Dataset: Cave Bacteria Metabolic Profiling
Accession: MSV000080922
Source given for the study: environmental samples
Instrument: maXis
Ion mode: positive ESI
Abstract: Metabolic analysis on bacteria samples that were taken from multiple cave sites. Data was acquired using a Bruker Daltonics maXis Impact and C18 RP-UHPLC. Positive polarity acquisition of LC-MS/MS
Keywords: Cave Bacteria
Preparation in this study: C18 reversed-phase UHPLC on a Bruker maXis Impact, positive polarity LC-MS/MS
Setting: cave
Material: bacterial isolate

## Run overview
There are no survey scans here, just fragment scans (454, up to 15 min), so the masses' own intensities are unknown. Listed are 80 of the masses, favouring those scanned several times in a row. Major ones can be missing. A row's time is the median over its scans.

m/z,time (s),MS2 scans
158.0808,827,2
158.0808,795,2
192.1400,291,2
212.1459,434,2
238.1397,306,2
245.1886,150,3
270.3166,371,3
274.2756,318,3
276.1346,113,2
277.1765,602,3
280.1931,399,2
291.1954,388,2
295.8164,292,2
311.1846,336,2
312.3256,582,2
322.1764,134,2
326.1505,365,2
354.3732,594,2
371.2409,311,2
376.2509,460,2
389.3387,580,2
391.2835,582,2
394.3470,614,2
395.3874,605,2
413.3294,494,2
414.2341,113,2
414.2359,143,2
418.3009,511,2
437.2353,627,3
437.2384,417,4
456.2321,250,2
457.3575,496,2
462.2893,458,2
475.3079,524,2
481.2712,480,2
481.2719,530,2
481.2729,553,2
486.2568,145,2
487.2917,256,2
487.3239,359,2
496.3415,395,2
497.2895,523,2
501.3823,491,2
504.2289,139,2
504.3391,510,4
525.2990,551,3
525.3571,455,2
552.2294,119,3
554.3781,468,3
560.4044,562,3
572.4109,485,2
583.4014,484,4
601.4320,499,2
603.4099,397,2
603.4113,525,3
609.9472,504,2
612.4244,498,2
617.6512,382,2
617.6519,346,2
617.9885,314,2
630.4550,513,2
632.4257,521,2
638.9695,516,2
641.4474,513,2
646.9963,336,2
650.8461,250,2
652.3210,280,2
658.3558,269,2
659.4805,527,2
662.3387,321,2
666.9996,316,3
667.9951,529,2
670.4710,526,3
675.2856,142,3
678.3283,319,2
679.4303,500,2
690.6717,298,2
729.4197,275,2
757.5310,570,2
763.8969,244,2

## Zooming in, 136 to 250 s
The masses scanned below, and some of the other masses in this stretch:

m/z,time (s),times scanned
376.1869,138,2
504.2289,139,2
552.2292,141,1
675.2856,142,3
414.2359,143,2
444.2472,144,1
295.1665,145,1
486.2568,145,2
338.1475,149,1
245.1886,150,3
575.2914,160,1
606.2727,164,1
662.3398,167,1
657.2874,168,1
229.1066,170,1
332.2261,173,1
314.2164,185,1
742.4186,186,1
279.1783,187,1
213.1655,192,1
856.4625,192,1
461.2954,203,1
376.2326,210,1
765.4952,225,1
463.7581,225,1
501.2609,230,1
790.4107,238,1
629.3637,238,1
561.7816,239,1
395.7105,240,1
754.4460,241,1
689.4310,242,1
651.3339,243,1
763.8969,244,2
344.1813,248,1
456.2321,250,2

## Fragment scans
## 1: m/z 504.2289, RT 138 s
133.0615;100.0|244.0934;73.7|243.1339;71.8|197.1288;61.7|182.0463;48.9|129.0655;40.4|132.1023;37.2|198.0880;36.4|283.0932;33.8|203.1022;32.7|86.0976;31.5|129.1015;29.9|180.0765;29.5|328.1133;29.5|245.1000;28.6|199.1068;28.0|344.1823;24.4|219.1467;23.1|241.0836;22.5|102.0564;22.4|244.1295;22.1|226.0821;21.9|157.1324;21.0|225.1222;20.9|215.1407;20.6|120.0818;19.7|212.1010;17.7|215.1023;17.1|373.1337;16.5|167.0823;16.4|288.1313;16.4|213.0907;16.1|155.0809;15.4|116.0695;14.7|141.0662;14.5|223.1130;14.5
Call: Likely formula C20H33N5O10 ([M+H]+, ion C20H34N5O10+). A better scan would help confirm this. (p = 0.92).
Assigned peaks:
86.0976: C5H12N+
102.0564: C4H8NO2+
120.0818: C8H10N+
129.0655: C5H9N2O2+
129.1015: C6H13N2O+
132.1023: C6H14NO2+
133.0615: C4H9N2O3+
141.0662: C6H9N2O2+
155.0809: C7H11N2O2+
167.0823: C8H11N2O2+
180.0765: C8H10N3O2+
197.1288: C10H17N2O2+
198.0880: C8H12N3O3+
199.1068: C9H15N2O3+
203.1022: C8H15N2O4+
213.0907: C14H13O2+
215.1023: C9H15N2O4+
223.1130: C16H15O+
226.0821: C9H12N3O4+
243.1339: C11H19N2O4+
244.0934: C9H14N3O5+
244.1295: C10H18N3O4+
283.0932: C12H15N2O6+
344.1823: C15H26N3O6+ (loss of C5H8N2O4)
373.1337: C14H21N4O8+ (loss of C6H13NO2)

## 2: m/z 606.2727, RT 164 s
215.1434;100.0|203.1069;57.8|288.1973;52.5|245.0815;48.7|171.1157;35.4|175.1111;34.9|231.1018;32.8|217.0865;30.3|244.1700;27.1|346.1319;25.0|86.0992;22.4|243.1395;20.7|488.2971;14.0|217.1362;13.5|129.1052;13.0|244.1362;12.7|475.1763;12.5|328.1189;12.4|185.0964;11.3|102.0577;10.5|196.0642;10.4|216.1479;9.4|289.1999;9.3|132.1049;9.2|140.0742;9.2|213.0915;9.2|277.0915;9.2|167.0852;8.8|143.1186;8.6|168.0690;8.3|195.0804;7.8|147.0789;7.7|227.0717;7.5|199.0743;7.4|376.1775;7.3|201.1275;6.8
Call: Tentative formulas, best first: C27H44NO14+, score 0.40; C34H40NO9+, score 0.16; C22H44N3O16+, score 0.12.

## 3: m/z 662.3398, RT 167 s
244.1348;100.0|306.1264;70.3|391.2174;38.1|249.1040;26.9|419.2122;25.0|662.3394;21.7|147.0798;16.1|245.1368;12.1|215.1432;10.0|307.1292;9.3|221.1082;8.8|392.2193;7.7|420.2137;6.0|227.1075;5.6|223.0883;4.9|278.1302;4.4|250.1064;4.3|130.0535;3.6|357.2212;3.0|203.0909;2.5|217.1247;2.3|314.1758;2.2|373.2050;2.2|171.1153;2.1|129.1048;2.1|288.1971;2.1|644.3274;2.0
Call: Unknown.

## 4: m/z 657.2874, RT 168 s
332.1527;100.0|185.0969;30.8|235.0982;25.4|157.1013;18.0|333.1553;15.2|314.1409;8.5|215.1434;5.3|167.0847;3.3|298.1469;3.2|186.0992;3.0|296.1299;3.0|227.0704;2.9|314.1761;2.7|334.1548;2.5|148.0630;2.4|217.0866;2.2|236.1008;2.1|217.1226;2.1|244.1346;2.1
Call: Likely formula C29H42N6O10 ([M+Na]+, ion C29H42N6NaO10+). Another ion of the same compound would help confirm this. (p = 0.81).
Assigned peaks:
157.1013: C12H13+
185.0969: C13H13O+
215.1434: C15H19O+

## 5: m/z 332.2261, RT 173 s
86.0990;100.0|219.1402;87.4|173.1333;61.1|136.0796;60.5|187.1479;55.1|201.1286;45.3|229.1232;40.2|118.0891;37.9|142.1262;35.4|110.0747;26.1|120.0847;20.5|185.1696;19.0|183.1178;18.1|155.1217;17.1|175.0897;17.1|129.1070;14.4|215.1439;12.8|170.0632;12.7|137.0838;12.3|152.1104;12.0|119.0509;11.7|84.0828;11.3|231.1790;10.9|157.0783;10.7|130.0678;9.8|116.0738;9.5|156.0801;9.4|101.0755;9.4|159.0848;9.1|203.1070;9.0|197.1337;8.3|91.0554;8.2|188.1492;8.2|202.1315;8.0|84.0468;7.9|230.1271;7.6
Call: No annotation.

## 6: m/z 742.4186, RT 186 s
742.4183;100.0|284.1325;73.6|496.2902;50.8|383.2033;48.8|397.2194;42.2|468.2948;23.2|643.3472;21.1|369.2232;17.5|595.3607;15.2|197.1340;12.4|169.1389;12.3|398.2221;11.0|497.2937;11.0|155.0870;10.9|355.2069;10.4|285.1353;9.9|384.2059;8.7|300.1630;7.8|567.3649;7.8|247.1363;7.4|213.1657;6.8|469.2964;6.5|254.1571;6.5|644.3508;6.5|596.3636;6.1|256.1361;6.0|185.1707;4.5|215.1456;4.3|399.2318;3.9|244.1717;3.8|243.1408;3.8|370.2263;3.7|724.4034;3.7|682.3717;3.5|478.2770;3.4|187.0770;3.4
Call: Tentative formulas, best first: C41H60NO11+, score 0.10.

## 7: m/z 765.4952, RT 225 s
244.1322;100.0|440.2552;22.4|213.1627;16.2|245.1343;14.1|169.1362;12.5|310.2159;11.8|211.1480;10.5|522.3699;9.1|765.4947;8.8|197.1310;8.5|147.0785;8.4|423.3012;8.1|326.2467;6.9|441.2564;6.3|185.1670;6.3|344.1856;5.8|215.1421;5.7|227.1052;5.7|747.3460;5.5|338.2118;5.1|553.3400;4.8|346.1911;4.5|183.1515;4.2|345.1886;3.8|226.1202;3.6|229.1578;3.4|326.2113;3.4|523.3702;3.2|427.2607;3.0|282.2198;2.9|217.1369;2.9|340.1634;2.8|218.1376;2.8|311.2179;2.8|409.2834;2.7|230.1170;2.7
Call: Likely formula C37H64N8O9 ([M+H]+, ion C37H65N8O9+). (p = 0.75).
Assigned peaks:
185.1670: C10H21N2O+
197.1310: C15H17+
211.1480: C16H19+
213.1627: C16H21+
215.1421: C15H19O+
765.4947: C37H65N8O9+ (precursor)

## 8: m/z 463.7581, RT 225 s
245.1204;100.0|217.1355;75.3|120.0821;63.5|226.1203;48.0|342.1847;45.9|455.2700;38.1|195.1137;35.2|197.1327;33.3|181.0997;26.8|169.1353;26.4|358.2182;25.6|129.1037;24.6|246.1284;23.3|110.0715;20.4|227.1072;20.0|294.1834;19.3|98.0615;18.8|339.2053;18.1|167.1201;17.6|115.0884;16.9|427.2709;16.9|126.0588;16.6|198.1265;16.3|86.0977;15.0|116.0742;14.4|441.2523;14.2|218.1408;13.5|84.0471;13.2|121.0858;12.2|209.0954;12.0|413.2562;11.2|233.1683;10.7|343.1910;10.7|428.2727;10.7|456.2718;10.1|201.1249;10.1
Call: Low-mass fragments fit 115.0884 C5H11N2O+, 86.0977 C5H12N+.

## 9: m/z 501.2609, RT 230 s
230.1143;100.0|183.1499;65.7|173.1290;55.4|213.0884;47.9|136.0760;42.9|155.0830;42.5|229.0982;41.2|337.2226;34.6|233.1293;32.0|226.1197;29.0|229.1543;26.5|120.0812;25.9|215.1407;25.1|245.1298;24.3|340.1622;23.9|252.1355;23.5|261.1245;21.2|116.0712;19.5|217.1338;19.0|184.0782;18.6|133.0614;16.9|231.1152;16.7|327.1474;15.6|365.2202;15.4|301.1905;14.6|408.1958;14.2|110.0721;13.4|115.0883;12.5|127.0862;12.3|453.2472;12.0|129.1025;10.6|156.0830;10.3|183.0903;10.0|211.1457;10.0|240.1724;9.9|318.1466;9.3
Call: Best ion formula, uncertain: C21H37N6O8+. This spectrum alone may not be enough to confirm it. (p = 0.54).
Assigned peaks:
110.0721: C5H8N3+
115.0883: C5H11N2O+
116.0712: C5H10NO2+
120.0812: C8H10N+
127.0862: C6H11N2O+
129.1025: C6H13N2O+
133.0614: C4H9N2O3+
136.0760: C8H10NO+
155.0830: C7H11N2O2+
173.1290: C8H17N2O2+
183.0903: C12H11N2+
183.1499: C10H19N2O+
211.1457: C11H19N2O2+
217.1338: C13H17N2O+
226.1197: C10H16N3O3+
229.0982: C13H13N2O2+
229.1543: C11H21N2O3+
230.1143: C9H16N3O4+
233.1293: C13H17N2O2+
261.1245: C14H17N2O3+
453.2472: C20H33N6O6+ (loss of CH4O2)

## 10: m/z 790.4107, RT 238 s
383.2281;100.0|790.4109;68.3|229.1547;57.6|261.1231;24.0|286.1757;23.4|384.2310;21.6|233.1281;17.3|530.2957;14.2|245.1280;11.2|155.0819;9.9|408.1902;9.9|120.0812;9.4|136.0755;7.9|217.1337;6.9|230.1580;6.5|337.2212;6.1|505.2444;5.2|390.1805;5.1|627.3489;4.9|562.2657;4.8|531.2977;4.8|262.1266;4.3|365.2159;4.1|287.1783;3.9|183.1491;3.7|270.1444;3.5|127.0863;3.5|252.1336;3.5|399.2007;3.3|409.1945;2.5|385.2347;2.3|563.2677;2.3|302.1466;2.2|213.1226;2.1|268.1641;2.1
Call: [M+H]+ of C41H55N7O9; probably CCC(C)C(NC(=O)C1CCCN1C(=O)CNC(=O)C1CCCN1C(=O)C(Cc1ccccc1)NC(=O)C1CCCN1C(=O)C(N)Cc1ccc(O)cc1)C(=O)O or a near isomer. (p = 0.72).
Assigned peaks:
120.0812: C8H10N+
136.0755: C8H10NO+
155.0819: C7H11N2O2+
217.1337: C13H17N2O+
229.1547: C11H21N2O3+
233.1281: C13H17N2O2+
245.1280: C14H17N2O2+
261.1231: C14H17N2O3+
790.4109: C41H56N7O9+ (precursor)

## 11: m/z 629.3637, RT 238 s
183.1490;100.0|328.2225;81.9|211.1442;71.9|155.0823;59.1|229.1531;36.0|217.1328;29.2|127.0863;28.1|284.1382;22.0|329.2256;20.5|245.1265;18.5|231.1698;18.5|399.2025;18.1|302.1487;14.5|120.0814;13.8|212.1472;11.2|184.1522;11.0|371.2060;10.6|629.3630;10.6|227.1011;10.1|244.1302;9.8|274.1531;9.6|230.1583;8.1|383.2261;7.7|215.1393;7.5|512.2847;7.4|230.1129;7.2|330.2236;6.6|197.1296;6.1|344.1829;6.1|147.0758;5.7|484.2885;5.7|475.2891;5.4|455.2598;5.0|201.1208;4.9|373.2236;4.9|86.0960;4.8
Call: Tentatively CCC(C)C(NC(=O)C1CCCN1C(=O)C(Cc1ccccc1)NC(=O)C1CCCN1C(=O)CN)C(=O)NC(C(=O)O)C(C)C or a related isomer (C32H48N6O7, [M+H]+). (p = 0.52).
Candidates for C32H48N6O7 [M+H]+, with the chance of each:
CCC(C)C(NC(=O)C1CCCN1C(=O)C(Cc1ccccc1)NC(=O)C1CCCN1C(=O)CN)C(=O)NC(C(=O)O)C(C)C: 0.42
CC(C)CC(NC(=O)C1CCCN1C(=O)C(Cc1ccccc1)NC(=O)C1CCCN1C(=O)CN)C(=O)NC(C(=O)O)C(C)C (in silico): 0.07
something else: 0.51
Assigned peaks:
86.0960: C5H12N+
120.0814: C8H10N+
127.0863: C6H11N2O+
147.0758: C5H11N2O3+
155.0823: C7H11N2O2+
183.1490: C10H19N2O+
197.1296: C10H17N2O2+
211.1442: C11H19N2O2+
215.1393: C10H19N2O3+
217.1328: C13H17N2O+
229.1531: C11H21N2O3+
230.1129: C9H16N3O4+
231.1698: C11H23N2O3+
244.1302: C10H18N3O4+
330.2236: C24H28N+
484.2885: C26H38N5O4+ (loss of C6H11NO3)
512.2847: C27H38N5O5+ (loss of C5H11NO2)
629.3630: C32H49N6O7+ (precursor)

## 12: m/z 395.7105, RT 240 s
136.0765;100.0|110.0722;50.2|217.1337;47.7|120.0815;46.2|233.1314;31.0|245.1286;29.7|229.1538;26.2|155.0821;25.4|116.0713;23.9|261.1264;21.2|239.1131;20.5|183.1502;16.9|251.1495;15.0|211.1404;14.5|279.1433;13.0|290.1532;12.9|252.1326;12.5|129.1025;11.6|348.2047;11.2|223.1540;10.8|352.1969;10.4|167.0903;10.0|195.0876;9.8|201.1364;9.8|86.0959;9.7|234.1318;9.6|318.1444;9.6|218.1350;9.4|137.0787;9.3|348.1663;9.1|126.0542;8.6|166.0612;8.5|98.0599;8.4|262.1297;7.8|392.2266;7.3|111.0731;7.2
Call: Low-mass fragments fit 116.0713 C5H10NO2+, 86.0959 C5H12N+.

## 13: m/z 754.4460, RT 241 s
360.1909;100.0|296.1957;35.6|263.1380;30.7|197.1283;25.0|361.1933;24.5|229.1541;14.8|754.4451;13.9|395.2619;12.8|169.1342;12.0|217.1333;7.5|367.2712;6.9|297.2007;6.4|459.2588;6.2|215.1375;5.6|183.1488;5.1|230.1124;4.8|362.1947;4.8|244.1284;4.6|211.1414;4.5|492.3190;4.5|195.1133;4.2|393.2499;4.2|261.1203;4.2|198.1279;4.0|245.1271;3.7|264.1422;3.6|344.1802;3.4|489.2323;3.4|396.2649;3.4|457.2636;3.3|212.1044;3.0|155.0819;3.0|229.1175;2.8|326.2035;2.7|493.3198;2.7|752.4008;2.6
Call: Likely formula C39H59N7O8 ([M+H]+, ion C39H60N7O8+). (p = 0.87). Class: Polypeptides.
Candidates for C39H59N7O8 [M+H]+, with the chance of each:
CC(C)C(N)C(=O)N1CCCC1C(=O)NC(C(=O)NC(C(=O)N1CCCC1C(=O)N1CCCC1C(=O)NC(Cc1ccccc1)C(=O)O)C(C)C)C(C)C (in silico): 0.12
something else: 0.88
Assigned peaks:
169.1342: C9H17N2O+
183.1488: C10H19N2O+
195.1133: C10H15N2O2+
197.1283: C10H17N2O2+
198.1279: C14H16N+
211.1414: C6H19N4O4+
217.1333: C13H17N2O+
229.1541: C11H21N2O3+
261.1203: C9H17N4O5+
754.4451: C39H60N7O8+ (precursor)

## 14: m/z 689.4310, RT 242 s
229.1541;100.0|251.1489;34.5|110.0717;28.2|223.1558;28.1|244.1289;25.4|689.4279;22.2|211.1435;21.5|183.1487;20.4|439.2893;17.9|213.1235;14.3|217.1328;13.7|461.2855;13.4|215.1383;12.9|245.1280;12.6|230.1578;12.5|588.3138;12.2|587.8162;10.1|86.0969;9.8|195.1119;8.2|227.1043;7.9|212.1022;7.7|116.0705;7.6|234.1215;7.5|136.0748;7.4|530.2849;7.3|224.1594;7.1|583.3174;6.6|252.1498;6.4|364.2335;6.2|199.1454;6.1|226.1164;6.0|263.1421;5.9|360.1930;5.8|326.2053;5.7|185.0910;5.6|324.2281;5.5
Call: Likely formula C34H56N8O7 ([M+H]+, ion C34H57N8O7+). (p = 0.91).
Candidates for C34H56N8O7 [M+H]+, with the chance of each:
CC(C)CC(NC(=O)C1CCCN1C(=O)C(CC(C)C)NC(=O)C1CCCN1C(=O)C(CC(C)C)NC(=O)C(N)Cc1cnc[nH]1)C(=O)O: 0.28
something else: 0.72
Assigned peaks:
86.0969: C5H12N+
110.0717: C5H8N3+
116.0705: C5H10NO2+
136.0748: C8H10NO+
183.1487: C10H19N2O+
199.1454: C10H19N2O2+
212.1022: C9H14N3O3+
213.1235: C10H17N2O3+
217.1328: C13H17N2O+
530.2849: C28H40N3O7+ (loss of C6H17N5)
588.3138: C28H42N7O7+ (loss of C6H15N)
689.4279: C34H57N8O7+ (precursor)

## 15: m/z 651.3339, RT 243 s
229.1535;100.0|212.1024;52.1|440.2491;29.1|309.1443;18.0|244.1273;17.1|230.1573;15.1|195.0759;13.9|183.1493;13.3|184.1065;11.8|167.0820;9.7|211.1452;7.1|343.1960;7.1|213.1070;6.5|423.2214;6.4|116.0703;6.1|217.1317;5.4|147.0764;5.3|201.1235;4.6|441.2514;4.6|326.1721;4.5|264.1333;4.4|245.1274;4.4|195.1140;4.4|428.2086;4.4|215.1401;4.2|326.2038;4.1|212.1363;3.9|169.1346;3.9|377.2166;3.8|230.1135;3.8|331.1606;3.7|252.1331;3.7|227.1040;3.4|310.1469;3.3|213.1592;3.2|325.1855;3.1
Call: Likely formula C30H46N6O10 ([M+H]+, ion C30H47N6O10+). A better scan would help confirm this. (p = 0.75).
Assigned peaks:
116.0703: C5H10NO2+
147.0764: C5H11N2O3+
167.0820: C8H11N2O2+
183.1493: C10H19N2O+
195.0759: C9H11N2O3+
195.1140: C10H15N2O2+
201.1235: C9H17N2O3+
211.1452: C11H19N2O2+
212.1024: C9H14N3O3+
215.1401: C10H19N2O3+
229.1535: C11H21N2O3+
428.2086: C24H30NO6+

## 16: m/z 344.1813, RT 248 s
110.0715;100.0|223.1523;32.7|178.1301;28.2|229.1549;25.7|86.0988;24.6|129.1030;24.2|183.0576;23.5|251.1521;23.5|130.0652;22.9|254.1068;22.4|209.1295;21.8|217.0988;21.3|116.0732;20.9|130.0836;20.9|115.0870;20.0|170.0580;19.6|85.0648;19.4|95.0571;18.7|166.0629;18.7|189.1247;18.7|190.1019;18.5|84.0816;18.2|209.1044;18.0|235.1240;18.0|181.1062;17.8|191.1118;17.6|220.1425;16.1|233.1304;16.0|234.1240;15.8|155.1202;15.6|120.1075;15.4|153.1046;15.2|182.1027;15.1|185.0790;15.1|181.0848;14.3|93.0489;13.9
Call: Low-mass fragments fit 115.0870 C5H11N2O+, 84.0816 C5H10N+.

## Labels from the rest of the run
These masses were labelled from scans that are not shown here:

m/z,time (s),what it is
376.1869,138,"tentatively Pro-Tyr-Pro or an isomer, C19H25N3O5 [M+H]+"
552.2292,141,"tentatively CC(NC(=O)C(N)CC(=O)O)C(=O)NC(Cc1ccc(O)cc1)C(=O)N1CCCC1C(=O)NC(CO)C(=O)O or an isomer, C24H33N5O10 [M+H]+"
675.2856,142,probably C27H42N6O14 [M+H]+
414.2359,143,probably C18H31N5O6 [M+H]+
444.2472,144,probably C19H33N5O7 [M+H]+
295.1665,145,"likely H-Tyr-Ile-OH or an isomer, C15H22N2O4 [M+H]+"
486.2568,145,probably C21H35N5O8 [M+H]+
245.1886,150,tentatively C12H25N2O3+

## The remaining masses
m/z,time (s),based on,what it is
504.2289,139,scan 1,probably C20H33N5O10 [M+H]+
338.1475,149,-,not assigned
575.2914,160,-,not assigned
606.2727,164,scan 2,not assigned
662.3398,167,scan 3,not assigned
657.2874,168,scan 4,probably C29H42N6O10 [M+Na]+
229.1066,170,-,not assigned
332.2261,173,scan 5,not assigned
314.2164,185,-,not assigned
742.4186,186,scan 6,not assigned
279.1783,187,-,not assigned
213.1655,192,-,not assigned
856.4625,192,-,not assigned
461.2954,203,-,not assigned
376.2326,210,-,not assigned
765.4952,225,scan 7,probably C37H64N8O9 [M+H]+
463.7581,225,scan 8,not assigned
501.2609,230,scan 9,tentatively C21H37N6O8+
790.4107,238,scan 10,"likely CCC(C)C(NC(=O)C1CCCN1C(=O)CNC(=O)C1CCCN1C(=O)C(Cc1ccccc1)NC(=O)C1CCCN1C(=O)C(N)Cc1ccc(O)cc1)C(=O)O or an isomer, C41H55N7O9 [M+H]+"
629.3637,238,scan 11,"tentatively CCC(C)C(NC(=O)C1CCCN1C(=O)C(Cc1ccccc1)NC(=O)C1CCCN1C(=O)CN)C(=O)NC(C(=O)O)C(C)C or an isomer, C32H48N6O7 [M+H]+"
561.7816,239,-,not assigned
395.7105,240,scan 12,not assigned
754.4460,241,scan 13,probably C39H59N7O8 [M+H]+
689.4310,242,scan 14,probably C34H56N8O7 [M+H]+
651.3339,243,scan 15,probably C30H46N6O10 [M+H]+
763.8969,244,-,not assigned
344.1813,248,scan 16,not assigned
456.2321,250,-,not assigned